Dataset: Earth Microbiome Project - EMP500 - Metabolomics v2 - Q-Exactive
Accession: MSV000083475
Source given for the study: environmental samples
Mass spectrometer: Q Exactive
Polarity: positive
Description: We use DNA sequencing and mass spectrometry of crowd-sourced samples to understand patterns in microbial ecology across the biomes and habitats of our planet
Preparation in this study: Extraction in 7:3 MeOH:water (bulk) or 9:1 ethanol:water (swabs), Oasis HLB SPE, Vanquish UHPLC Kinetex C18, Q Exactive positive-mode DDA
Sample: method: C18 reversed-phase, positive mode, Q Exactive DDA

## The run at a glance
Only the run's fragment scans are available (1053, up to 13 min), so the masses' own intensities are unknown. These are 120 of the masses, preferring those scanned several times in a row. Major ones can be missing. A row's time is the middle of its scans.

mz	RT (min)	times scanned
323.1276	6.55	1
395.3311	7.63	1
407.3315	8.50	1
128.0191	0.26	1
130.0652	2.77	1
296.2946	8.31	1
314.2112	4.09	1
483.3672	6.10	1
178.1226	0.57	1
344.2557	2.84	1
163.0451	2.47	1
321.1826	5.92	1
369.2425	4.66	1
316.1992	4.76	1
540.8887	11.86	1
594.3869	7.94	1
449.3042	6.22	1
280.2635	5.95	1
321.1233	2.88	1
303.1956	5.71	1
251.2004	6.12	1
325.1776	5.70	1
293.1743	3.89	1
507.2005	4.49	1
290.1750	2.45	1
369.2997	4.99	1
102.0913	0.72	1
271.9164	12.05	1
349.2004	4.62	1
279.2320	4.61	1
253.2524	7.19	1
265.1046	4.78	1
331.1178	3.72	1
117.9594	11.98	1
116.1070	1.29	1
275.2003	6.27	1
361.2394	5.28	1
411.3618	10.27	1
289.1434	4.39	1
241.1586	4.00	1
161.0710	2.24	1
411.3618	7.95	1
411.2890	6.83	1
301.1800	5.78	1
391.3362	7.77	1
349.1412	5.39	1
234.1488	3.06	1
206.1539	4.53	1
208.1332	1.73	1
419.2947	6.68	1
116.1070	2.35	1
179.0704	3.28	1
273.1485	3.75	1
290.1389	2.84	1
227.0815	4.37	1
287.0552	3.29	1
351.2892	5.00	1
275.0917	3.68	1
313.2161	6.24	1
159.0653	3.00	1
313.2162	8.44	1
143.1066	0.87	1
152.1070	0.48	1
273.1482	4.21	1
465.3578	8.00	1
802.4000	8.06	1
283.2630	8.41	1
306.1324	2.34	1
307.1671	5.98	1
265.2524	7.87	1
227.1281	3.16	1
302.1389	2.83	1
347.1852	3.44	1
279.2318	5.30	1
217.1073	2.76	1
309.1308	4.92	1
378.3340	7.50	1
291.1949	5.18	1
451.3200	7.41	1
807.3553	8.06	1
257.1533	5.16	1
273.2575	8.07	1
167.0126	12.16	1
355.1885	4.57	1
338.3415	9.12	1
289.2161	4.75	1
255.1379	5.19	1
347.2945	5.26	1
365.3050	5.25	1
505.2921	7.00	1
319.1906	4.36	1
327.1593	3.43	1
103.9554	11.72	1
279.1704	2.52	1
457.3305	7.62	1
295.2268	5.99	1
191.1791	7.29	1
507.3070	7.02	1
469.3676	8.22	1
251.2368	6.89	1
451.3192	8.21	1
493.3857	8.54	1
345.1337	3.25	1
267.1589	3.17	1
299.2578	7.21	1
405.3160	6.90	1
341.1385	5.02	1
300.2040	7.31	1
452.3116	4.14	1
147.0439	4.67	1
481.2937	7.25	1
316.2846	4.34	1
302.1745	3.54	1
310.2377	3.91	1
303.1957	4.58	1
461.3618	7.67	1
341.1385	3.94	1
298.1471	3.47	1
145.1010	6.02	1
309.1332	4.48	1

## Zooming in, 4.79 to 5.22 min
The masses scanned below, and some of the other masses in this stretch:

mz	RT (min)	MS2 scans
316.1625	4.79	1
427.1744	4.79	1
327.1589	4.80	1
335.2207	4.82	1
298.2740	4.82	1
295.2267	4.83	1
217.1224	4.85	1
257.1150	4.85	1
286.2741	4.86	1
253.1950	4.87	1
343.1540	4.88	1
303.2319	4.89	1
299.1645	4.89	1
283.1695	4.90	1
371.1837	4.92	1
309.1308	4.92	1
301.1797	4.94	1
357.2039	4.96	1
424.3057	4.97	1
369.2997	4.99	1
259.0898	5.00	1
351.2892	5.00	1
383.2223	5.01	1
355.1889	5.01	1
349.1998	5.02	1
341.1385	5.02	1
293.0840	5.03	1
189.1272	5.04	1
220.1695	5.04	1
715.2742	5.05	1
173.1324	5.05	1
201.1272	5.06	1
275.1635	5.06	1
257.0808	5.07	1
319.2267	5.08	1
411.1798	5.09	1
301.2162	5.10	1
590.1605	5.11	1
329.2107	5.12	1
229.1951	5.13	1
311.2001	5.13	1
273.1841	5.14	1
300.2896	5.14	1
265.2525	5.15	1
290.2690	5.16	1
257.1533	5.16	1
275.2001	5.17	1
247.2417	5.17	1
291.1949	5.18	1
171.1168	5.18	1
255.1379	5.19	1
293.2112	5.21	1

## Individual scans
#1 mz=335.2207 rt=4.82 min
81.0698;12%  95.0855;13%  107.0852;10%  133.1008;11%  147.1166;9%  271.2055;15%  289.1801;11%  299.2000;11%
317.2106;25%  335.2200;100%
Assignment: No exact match. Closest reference: FA 18:2;O3 ([M+H-2H2O]+ 293.2111), shifted by +42.0106 (+C2H2O). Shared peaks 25, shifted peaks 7. That gives C20H31O4+. The scaffold is a hypothesis.
Peak formulas, by exact mass:
  335.2200 C20H31O4+ precursor
  317.2106 C20H29O3+ loss of H2O
  299.2000 C20H27O2+ loss of 2 H2O
  271.2055 C19H27O+ loss of CH2O2 + H2O
  107.0852 C8H11+
  95.0855 C7H11+
  81.0698 C6H9+

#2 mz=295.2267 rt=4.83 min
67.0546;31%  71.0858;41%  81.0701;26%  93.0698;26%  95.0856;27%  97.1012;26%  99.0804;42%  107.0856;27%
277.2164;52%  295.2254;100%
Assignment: C18H31O3+; most likely C18H30O3 as [M+H]+. No structure assigned. Confidence 0.94. Class: Fatty Acyls.
Peak formulas, by exact mass:
  295.2254 C18H31O3+ precursor
  277.2164 C18H29O2+ loss of H2O
  107.0856 C8H11+ loss of C10H20O3
  99.0804 C6H11O+ loss of C12H20O2
  97.1012 C7H13+ loss of C11H18O3
  95.0856 C7H11+
  93.0698 C7H9+
  81.0701 C6H9+
  71.0858 C5H11+
  67.0546 C5H7+

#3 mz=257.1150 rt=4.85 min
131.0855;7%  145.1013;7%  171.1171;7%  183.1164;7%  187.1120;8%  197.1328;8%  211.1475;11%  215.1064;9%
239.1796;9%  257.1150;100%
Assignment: Tentative composition C14H18NaO3+. Confidence 0.56.
Peak formulas, by exact mass:
  257.1150 C14H18NaO3+ precursor
  215.1064 C14H15O2+
  187.1120 C13H15O+ loss of CH3NaO2
  183.1164 C14H15+
  171.1171 C13H15+ loss of CH3NaO3

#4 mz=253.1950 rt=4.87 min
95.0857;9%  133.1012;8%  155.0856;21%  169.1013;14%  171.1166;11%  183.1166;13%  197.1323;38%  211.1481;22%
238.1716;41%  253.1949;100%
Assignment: The ion is C19H25+. Confidence 1.00.
Peak formulas, by exact mass:
  253.1949 C19H25+ precursor
  238.1716 C18H22+•
  211.1481 C16H19+ loss of C3H6
  197.1323 C15H17+ loss of C4H8
  183.1166 C14H15+ loss of C5H10
  171.1166 C13H15+ loss of C6H10
  169.1013 C13H13+ loss of C6H12
  155.0856 C12H11+ loss of C7H14
  95.0857 C7H11+ loss of C12H14

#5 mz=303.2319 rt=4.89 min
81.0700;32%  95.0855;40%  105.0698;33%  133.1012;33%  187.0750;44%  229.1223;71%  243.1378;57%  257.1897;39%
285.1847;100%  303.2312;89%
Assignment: The ion is C20H31O2+. Confidence 1.00.
Peak formulas, by exact mass:
  303.2312 C20H31O2+ precursor
  257.1897 C18H25O+ loss of C2H6O
  105.0698 C8H9+ loss of C12H22O2
  95.0855 C7H11+
  81.0700 C6H9+

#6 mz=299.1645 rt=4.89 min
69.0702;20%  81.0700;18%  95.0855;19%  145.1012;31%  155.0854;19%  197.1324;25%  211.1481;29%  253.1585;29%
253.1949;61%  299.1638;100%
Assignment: The ion is C19H23O3+. Confidence 0.99.
Peak formulas, by exact mass:
  299.1638 C19H23O3+ precursor
  253.1585 C18H21O+ loss of CH2O2
  211.1481 C16H19+ loss of C3H4O3
  197.1324 C15H17+ loss of C4H6O3
  155.0854 C12H11+ loss of C7H12O3
  95.0855 C7H11+
  81.0700 C6H9+
  69.0702 C5H9+

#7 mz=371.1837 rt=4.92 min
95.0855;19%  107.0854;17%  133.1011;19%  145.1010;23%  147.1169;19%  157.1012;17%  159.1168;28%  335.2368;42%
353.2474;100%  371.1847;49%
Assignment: C20H28NaO5+; most likely C20H28O5 as [M+Na]+. No structure assigned. Confidence 0.87.
Peak formulas, by exact mass:
  371.1847 C20H28NaO5+ precursor
  157.1012 C12H13+
  107.0854 C8H11+
  95.0855 C7H11+

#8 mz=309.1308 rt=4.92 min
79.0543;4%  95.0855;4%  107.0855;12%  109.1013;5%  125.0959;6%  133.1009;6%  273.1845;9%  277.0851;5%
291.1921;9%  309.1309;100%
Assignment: Tentative composition C14H22NaO6+. This ion alone may not settle the call. Confidence 0.88.
Peak formulas, by exact mass:
  309.1309 C14H22NaO6+ precursor
  125.0959 C8H13O+ loss of C6H9NaO5
  109.1013 C8H13+
  107.0855 C8H11+
  95.0855 C7H11+
  79.0543 C6H7+

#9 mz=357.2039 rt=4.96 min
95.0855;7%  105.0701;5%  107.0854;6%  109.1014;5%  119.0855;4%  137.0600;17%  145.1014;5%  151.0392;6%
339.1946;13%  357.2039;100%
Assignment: Tentative composition C20H30NaO4+. A better scan would help confirm this. Confidence 0.73.
Peak formulas, by exact mass:
  357.2039 C20H30NaO4+ precursor
  151.0392 C8H7O3+
  137.0600 C8H9O2+
  119.0855 C9H11+
  109.1014 C8H13+
  107.0854 C8H11+
  105.0701 C8H9+
  95.0855 C7H11+

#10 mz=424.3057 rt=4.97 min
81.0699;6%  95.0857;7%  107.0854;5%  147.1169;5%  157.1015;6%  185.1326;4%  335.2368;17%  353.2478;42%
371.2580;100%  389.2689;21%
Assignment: Tentatively 3-Dehydrocholic acid, CC(CCC(=O)O)C1CCC2C3C(O)CC4CC(=O)CCC4(C)C3CC(O)C12C (C24H38O5, [M+NH4]+). Confidence 0.65.
Peak formulas, by exact mass:
  389.2689 C24H37O4+ loss of H2O + NH3
  371.2580 C24H35O3+ loss of 2 H2O + NH3
  353.2478 C24H33O2+
  335.2368 C24H31O+
  185.1326 C14H17+
  157.1015 C12H13+
  107.0854 C8H11+
  95.0857 C7H11+
  81.0699 C6H9+
Chance of each structure for C24H38O5 [M+NH4]+:
  0.65 3-Dehydrocholic acid, CC(CCC(=O)O)C1CCC2C3C(O)CC4CC(=O)CCC4(C)C3CC(O)C12C
  0.35 not listed

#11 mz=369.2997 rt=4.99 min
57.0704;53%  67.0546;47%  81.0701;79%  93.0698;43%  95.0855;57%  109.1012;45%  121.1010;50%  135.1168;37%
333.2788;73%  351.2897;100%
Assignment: The ion is C22H41O4+. Confidence 0.99.
Peak formulas, by exact mass:
  351.2897 C22H39O3+ loss of H2O
  333.2788 C22H37O2+ loss of 2 H2O
  135.1168 C10H15+
  109.1012 C8H13+
  95.0855 C7H11+
  93.0698 C7H9+
  81.0701 C6H9+
  67.0546 C5H7+
  57.0704 C4H9+

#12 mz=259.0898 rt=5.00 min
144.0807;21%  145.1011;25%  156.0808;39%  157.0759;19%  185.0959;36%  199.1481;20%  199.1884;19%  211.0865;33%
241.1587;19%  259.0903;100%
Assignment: Neutral losses: CH4S to 211.0865. Formula candidates: C14H15N2OS+, score 0.54. If right, neutral C14H14N2OS, [M+H]+. If C14H15N2OS+: fragments: 211.0865 C13H11N2O+, 185.0959 C13H13O+, 157.0759 C10H9N2+, 156.0808 C11H10N+, 144.0807 C10H10N+.

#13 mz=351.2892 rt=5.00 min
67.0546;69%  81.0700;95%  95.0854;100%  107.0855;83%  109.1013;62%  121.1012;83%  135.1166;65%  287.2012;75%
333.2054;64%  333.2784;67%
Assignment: The ion is C22H39O3+. Confidence 1.00.
Peak formulas, by exact mass:
  333.2784 C22H37O2+ loss of H2O
  135.1166 C10H15+
  109.1013 C8H13+
  107.0855 C8H11+
  95.0854 C7H11+
  81.0700 C6H9+
  67.0546 C5H7+

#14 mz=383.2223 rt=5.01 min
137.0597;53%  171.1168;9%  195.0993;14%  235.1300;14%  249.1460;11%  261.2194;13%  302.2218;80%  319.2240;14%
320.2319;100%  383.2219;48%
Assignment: Tentative composition C24H31O4+. A better scan would help confirm this.

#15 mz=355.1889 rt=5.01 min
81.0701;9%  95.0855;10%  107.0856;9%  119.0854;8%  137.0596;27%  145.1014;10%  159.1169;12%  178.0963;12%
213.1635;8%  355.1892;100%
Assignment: C20H28NaO4+; most likely C20H28O4 as [M+Na]+. No structure assigned. A better scan would help confirm this. Confidence 0.82.
Peak formulas, by exact mass:
  355.1892 C20H28NaO4+ precursor
  213.1635 C16H21+ loss of C4H7NaO4
  137.0596 C8H9O2+
  119.0854 C9H11+
  107.0856 C8H11+
  95.0855 C7H11+
  81.0701 C6H9+

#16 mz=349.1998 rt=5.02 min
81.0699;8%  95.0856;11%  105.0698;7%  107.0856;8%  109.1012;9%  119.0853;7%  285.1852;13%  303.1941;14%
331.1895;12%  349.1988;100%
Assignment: Neutral losses: H2O to 331.1895, CH2O2 to 303.1941. Low-mass fragments fit 119.0853 C9H11+, 109.1012 C8H13+, 107.0856 C8H11+, 105.0698 C8H9+, 95.0856 C7H11+, 81.0699 C6H9+.

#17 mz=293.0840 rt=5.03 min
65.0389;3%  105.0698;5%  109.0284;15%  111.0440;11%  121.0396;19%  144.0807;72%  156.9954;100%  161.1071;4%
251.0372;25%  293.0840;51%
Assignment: Likely 4-((4-Isopropoxyphenyl)sulfonyl)phenol, CC(C)Oc1ccc(S(=O)(=O)c2ccc(O)cc2)cc1 (C15H16O4S, [M+H]+). Confidence 0.82. Class: Benzene and substituted derivatives.
Peak formulas, by exact mass:
  293.0840 C15H17O4S+ precursor
  251.0372 C12H11O4S+ loss of C3H6
  156.9954 C6H5O3S+ (*S(=O)(=O)c1ccc(O)cc1)
  111.0440 C6H7O2+ loss of C9H10O2S
  109.0284 C6H5O2+ loss of C9H12O2S
  105.0698 C8H9+ loss of C7H8O4S
Chance of each structure for C15H16O4S [M+H]+:
  0.82 4-((4-Isopropoxyphenyl)sulfonyl)phenol, CC(C)Oc1ccc(S(=O)(=O)c2ccc(O)cc2)cc1
  0.18 not listed

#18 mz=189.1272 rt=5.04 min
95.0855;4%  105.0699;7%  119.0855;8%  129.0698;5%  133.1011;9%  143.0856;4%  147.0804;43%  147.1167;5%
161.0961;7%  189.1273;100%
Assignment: The ion is C13H17O+. Confidence 1.00.
Peak formulas, by exact mass:
  189.1273 C13H17O+ precursor
  161.0961 C11H13O+ loss of C2H4
  147.0804 C10H11O+ loss of C3H6
  143.0856 C11H11+ loss of C2H6O
  129.0698 C10H9+ loss of C3H8O
  119.0855 C9H11+ loss of C4H6O
  105.0699 C8H9+ loss of C5H8O
  95.0855 C7H11+ loss of C6H6O

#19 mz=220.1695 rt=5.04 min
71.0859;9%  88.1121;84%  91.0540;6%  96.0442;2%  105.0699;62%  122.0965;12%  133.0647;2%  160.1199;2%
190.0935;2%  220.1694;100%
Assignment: C14H22NO+; most likely C14H21NO as [M+H]+. No structure assigned. Confidence 0.98.
Peak formulas, by exact mass:
  220.1694 C14H22NO+ precursor
  122.0965 C8H12N+ loss of C6H10O
  105.0699 C8H9+ loss of C6H13NO
  91.0540 C7H7+ loss of C7H15NO
  88.1121 C5H14N+ loss of C9H8O
  71.0859 C5H11+ loss of C9H11NO

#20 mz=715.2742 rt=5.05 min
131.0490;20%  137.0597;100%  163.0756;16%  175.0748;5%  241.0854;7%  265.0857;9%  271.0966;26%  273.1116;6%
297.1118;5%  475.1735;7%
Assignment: C40H43O12+; most likely C40H42O12 as [M+H]+. No structure assigned. Confidence 0.93.
Peak formulas, by exact mass:
  297.1118 C18H17O4+
  273.1116 C16H17O4+
  271.0966 C16H15O4+
  265.0857 C17H13O3+
  241.0854 C15H13O3+
  175.0748 C11H11O2+
  163.0756 C10H11O2+
  137.0597 C8H9O2+
  131.0490 C9H7O+

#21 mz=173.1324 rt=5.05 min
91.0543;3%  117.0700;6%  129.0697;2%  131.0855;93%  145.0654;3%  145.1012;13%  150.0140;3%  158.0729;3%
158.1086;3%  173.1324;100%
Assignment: The ion is C13H17+. Confidence 0.99.
Peak formulas, by exact mass:
  173.1324 C13H17+ precursor
  117.0700 C9H9+ loss of C4H8

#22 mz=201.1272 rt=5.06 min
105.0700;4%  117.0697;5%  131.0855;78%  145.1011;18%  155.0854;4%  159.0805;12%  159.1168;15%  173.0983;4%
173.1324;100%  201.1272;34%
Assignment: The ion is C14H17O+. Confidence 1.00.
Peak formulas, by exact mass:
  201.1272 C14H17O+ precursor
  173.1324 C13H17+ loss of CO
  159.0805 C11H11O+ loss of C3H6
  117.0697 C9H9+ loss of C5H8O
  105.0700 C8H9+ loss of C6H8O

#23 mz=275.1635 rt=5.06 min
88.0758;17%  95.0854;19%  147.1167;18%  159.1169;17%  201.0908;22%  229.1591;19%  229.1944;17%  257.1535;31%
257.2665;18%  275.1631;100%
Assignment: Neutral losses: H2O to 257.1535, CH2O2 to 229.1591. Low-mass fragments fit 95.0854 C7H11+, 88.0758 C4H10NO+.

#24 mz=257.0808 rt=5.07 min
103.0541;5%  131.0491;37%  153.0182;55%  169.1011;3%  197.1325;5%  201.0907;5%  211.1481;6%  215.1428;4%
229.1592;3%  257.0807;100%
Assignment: C15H13O4+; most likely C15H12O4 as [M+H]+. No structure assigned. Confidence 0.97.
Peak formulas, by exact mass:
  257.0807 C15H13O4+ precursor
  201.0907 C13H13O2+ loss of C2O2
  169.1011 C13H13+ loss of C2O4
  153.0182 C7H5O4+ loss of C8H8
  131.0491 C9H7O+ loss of C6H6O3
  103.0541 C8H7+ loss of C7H6O4
Chance of each structure for C15H12O4 [M+H]+:
  0.48 Pinocembrin, O=C1CC(c2ccccc2)Oc2cc(O)cc(O)c21
  0.08 Pinocembrin chalcone, O=C(C=Cc1ccccc1)c1c(O)cc(O)cc1O
  0.44 not listed

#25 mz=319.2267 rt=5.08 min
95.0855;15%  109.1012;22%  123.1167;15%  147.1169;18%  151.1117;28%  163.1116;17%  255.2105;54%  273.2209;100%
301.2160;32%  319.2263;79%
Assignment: The ion is C20H31O3+. Confidence 1.00. Class: Prenol lipids.
Peak formulas, by exact mass:
  319.2263 C20H31O3+ precursor
  301.2160 C20H29O2+ loss of H2O
  273.2209 C19H29O+ loss of CH2O2
  255.2105 C19H27+ loss of CH2O2 + H2O
  163.1116 C11H15O+ loss of C9H16O2
  151.1117 C10H15O+ loss of C10H16O2
  123.1167 C9H15+ loss of C11H16O3
  109.1012 C8H13+
  95.0855 C7H11+

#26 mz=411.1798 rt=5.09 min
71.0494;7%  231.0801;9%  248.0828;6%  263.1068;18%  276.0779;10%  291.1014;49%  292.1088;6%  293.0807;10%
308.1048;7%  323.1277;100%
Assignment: The ion is C24H27O6+. Confidence 0.94.
Peak formulas, by exact mass:
  323.1277 C20H19O4+ loss of C4H8O2
  293.0807 C18H13O4+ loss of C6H14O2
  291.1014 C19H15O3+ loss of C5H12O3
  263.1068 C18H15O2+ loss of C6H12O4
  231.0801 C17H11O+ loss of C7H16O5
  71.0494 C4H7O+

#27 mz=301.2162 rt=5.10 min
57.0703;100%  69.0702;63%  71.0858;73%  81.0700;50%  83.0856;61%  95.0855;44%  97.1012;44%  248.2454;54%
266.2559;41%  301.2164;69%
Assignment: The ion is C20H29O2+. Confidence 0.99.
Peak formulas, by exact mass:
  301.2164 C20H29O2+ precursor
  97.1012 C7H13+
  95.0855 C7H11+
  83.0856 C6H11+
  81.0700 C6H9+
  71.0858 C5H11+
  69.0702 C5H9+
  57.0703 C4H9+

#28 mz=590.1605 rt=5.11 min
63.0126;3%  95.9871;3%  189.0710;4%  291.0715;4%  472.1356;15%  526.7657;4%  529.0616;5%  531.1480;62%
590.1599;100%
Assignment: Formula candidates: C33H29NNaO6S+, score 0.08.

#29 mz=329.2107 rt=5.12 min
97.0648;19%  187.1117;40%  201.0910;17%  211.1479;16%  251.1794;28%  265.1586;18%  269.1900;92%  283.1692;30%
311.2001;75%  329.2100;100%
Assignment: The ion is C21H29O3+. Confidence 1.00.
Peak formulas, by exact mass:
  329.2100 C21H29O3+ precursor
  311.2001 C21H27O2+ loss of H2O
  283.1692 C19H23O2+ loss of C2H6O
  269.1900 C19H25O+ loss of C2H4O2
  265.1586 C19H21O+
  251.1794 C19H23+ loss of C2H6O3
  211.1479 C16H19+ loss of C5H10O3
  201.0910 C13H13O2+ loss of C8H16O
  187.1117 C13H15O+ loss of C8H14O2
  97.0648 C6H9O+

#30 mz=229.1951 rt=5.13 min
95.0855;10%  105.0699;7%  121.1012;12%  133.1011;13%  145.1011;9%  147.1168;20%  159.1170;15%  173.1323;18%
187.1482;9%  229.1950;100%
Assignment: The ion is C17H25+. Confidence 0.99.
Peak formulas, by exact mass:
  229.1950 C17H25+ precursor
  187.1482 C14H19+ loss of C3H6
  173.1323 C13H17+ loss of C4H8
  105.0699 C8H9+ loss of C9H16
  95.0855 C7H11+ loss of C10H14

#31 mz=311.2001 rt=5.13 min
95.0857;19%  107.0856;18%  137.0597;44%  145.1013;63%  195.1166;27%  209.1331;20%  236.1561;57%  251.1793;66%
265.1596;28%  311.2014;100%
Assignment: The ion is C21H27O2+. Confidence 1.00.
Peak formulas, by exact mass:
  311.2014 C21H27O2+ precursor
  265.1596 C19H21O+ loss of C2H6O
  251.1793 C19H23+ loss of C2H4O2
  236.1561 C18H20+•
  209.1331 C16H17+ loss of C5H10O2
  195.1166 C15H15+ loss of C6H12O2
  137.0597 C8H9O2+ loss of C13H18
  107.0856 C8H11+
  95.0857 C7H11+
Chance of each structure:
  0.19 Methyl 7,15-dihydroxydehydroabietate, COC(=O)C1(C)CCCC2(C)c3ccc(C(C)(C)O)cc3C(O)CC12 as [M+H-2H2O]+
  0.17 COC(=O)C1(C)CCCC2(C)C1=CC(O)c1cc(C(C)C)ccc12 as [M+H-H2O]+
  0.64 not listed

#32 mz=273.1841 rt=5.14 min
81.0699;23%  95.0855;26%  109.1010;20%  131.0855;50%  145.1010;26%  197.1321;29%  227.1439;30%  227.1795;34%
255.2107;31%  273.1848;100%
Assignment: The ion is C18H25O2+. Confidence 0.99.
Peak formulas, by exact mass:
  273.1848 C18H25O2+ precursor
  227.1795 C17H23+ loss of CH2O2
  227.1439 C16H19O+ loss of C2H6O
  197.1321 C15H17+ loss of C3H8O2
  109.1010 C8H13+ loss of C10H12O2
  95.0855 C7H11+ loss of C11H14O2
  81.0699 C6H9+ loss of C12H16O2

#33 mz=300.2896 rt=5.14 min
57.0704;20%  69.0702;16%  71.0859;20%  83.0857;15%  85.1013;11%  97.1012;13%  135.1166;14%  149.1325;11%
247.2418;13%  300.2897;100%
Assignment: The ion is C18H38NO2+. Confidence 1.00.
Peak formulas, by exact mass:
  300.2897 C18H38NO2+ precursor
  247.2418 C18H31+ loss of 2 H2O + NH3
  149.1325 C11H17+
  135.1166 C10H15+
  97.1012 C7H13+
  85.1013 C6H13+
  83.0857 C6H11+
  71.0859 C5H11+
  69.0702 C5H9+
  57.0704 C4H9+

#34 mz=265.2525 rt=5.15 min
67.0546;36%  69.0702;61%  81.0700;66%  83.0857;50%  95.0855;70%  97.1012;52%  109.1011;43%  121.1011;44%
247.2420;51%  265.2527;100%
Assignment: The ion is C18H33O+. Confidence 1.00.
Peak formulas, by exact mass:
  265.2527 C18H33O+ precursor
  247.2420 C18H31+ loss of H2O
  109.1011 C8H13+ loss of C10H20O
  97.1012 C7H13+ loss of C11H20O
  95.0855 C7H11+ loss of C11H22O
  83.0857 C6H11+ loss of C12H22O
  81.0700 C6H9+ loss of C12H24O
  69.0702 C5H9+ loss of C13H24O
  67.0546 C5H7+ loss of C13H26O

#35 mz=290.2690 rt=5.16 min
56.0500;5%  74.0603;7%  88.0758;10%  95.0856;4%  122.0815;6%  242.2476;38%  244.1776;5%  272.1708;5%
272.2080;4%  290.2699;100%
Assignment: The ion is C16H36NO3+. Confidence 0.90.
Peak formulas, by exact mass:
  290.2699 C16H36NO3+ precursor
  242.2476 C15H32NO+ loss of CH4O2
  122.0815 C4H12NO3+ loss of C12H24
  95.0856 C7H11+
  88.0758 C4H10NO+
  74.0603 C3H8NO+
  56.0500 C3H6N+
Chance of each structure for C16H36NO3 [M]+:
  0.44 dodecyl-hydroxy-bis(2-hydroxyethyl)azanium, CCCCCCCCCCCC[N+](O)(CCO)CCO
  0.05 CCCCCCCCCCCC[N+](CO)(CO)CCO (in silico)
  0.51 not listed

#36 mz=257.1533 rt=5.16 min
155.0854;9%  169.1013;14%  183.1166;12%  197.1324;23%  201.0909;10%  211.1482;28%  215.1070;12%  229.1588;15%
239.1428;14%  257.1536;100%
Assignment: The ion is C17H21O2+. Confidence 0.99.
Peak formulas, by exact mass:
  257.1536 C17H21O2+ precursor
  239.1428 C17H19O+ loss of H2O
  229.1588 C16H21O+ loss of CO
  215.1070 C14H15O2+ loss of C3H6
  211.1482 C16H19+ loss of CH2O2
  201.0909 C13H13O2+ loss of C4H8
  197.1324 C15H17+ loss of C2H4O2
  183.1166 C14H15+ loss of C3H6O2
  169.1013 C13H13+ loss of C4H8O2
  155.0854 C12H11+ loss of C5H10O2

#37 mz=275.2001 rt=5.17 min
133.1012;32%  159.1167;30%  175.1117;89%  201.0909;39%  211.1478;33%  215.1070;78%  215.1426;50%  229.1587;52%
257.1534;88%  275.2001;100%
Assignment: The ion is C18H27O2+. Confidence 1.00.
Peak formulas, by exact mass:
  275.2001 C18H27O2+ precursor
  229.1587 C16H21O+ loss of C2H6O
  215.1426 C15H19O+ loss of C3H8O
  211.1478 C16H19+
  175.1117 C12H15O+ loss of C6H12O

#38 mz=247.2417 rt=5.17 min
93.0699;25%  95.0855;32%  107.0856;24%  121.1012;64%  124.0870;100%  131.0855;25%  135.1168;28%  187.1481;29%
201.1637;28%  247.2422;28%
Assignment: The ion is C18H31+. A better scan would help confirm this. Confidence 0.95.
Peak formulas, by exact mass:
  247.2422 C18H31+ precursor
  135.1168 C10H15+ loss of C8H16
  107.0856 C8H11+ loss of C10H20
  95.0855 C7H11+ loss of C11H20
  93.0699 C7H9+ loss of C11H22

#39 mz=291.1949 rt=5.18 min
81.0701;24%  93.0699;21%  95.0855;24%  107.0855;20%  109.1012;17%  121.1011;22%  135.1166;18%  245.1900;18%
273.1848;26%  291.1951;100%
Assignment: The ion is C18H27O3+. Confidence 1.00.
Peak formulas, by exact mass:
  291.1951 C18H27O3+ precursor
  273.1848 C18H25O2+ loss of H2O
  245.1900 C17H25O+ loss of CH2O2
  135.1166 C10H15+ loss of C8H12O3
  109.1012 C8H13+ loss of C10H14O3
  107.0855 C8H11+ loss of C10H16O3
  95.0855 C7H11+ loss of C11H16O3
  93.0699 C7H9+ loss of C11H18O3
  81.0701 C6H9+

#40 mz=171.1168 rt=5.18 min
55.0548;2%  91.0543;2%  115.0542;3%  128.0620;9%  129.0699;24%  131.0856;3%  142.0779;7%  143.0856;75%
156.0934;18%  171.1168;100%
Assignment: The ion is C13H15+. Confidence 0.99.
Peak formulas, by exact mass:
  171.1168 C13H15+ precursor
  156.0934 C12H12+•
  143.0856 C11H11+ loss of C2H4
  129.0699 C10H9+ loss of C3H6
  128.0620 C10H8+•

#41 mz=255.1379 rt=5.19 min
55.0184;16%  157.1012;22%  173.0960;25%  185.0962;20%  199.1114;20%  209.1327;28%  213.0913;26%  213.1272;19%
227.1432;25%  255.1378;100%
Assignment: The ion is C17H19O2+. Confidence 1.00.
Peak formulas, by exact mass:
  255.1378 C17H19O2+ precursor
  227.1432 C16H19O+ loss of CO
  213.1272 C15H17O+ loss of C2H2O
  213.0913 C14H13O2+ loss of C3H6
  209.1327 C16H17+ loss of CH2O2
  199.1114 C14H15O+ loss of C3H4O
  185.0962 C13H13O+ loss of C4H6O
  173.0960 C12H13O+ loss of C5H6O
  157.1012 C12H13+ loss of C5H6O2
  55.0184 C3H3O+

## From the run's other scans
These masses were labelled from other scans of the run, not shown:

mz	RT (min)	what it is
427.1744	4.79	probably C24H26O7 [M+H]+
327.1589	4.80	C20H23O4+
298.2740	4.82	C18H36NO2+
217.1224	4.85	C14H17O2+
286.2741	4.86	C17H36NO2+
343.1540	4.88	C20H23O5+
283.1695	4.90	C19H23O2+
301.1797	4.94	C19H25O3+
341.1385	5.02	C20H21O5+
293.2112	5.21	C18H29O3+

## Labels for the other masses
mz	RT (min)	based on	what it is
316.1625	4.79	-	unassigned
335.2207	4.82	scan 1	C20H31O4+
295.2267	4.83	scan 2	probably C18H30O3 [M+H]+
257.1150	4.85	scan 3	tentatively C14H18NaO3+
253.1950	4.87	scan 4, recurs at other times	C19H25+ (perhaps background, or a peak's tail)
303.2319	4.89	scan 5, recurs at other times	C20H31O2+ (perhaps background, or a peak's tail)
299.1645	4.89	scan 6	C19H23O3+
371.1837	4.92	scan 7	probably C20H28O5 [M+Na]+
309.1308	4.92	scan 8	tentatively C14H22NaO6+
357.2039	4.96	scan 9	tentatively C20H30NaO4+
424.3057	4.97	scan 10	tentatively 3-Dehydrocholic acid, C24H38O5 [M+NH4]+
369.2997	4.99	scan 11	C22H41O4+
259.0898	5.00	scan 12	unassigned
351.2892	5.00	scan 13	C22H39O3+
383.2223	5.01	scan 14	tentatively C24H31O4+
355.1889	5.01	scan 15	probably C20H28O4 [M+Na]+
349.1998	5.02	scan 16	unassigned
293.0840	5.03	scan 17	likely 4-((4-Isopropoxyphenyl)sulfonyl)phenol, C15H16O4S [M+H]+, usually a lab contaminant
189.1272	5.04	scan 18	C13H17O+
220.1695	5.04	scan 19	probably C14H21NO [M+H]+
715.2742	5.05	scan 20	probably C40H42O12 [M+H]+
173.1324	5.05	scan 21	C13H17+
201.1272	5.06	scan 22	C14H17O+
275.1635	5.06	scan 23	unassigned
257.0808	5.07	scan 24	probably C15H12O4 [M+H]+
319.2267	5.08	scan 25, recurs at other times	C20H31O3+ (perhaps background, or a peak's tail)
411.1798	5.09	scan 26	C24H27O6+
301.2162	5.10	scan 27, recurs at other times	C20H29O2+ (perhaps background, or a peak's tail)
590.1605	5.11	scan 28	unassigned
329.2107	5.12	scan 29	C21H29O3+
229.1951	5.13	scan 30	C17H25+
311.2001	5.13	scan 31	C21H27O2+
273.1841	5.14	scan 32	C18H25O2+
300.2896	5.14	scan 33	C18H38NO2+
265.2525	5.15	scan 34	C18H33O+
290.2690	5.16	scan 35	C16H36NO3+
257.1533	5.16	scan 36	C17H21O2+
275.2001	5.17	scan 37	C18H27O2+
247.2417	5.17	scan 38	probably C18H31+
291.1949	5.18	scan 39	C18H27O3+
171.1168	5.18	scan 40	C13H15+
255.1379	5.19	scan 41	C17H19O2+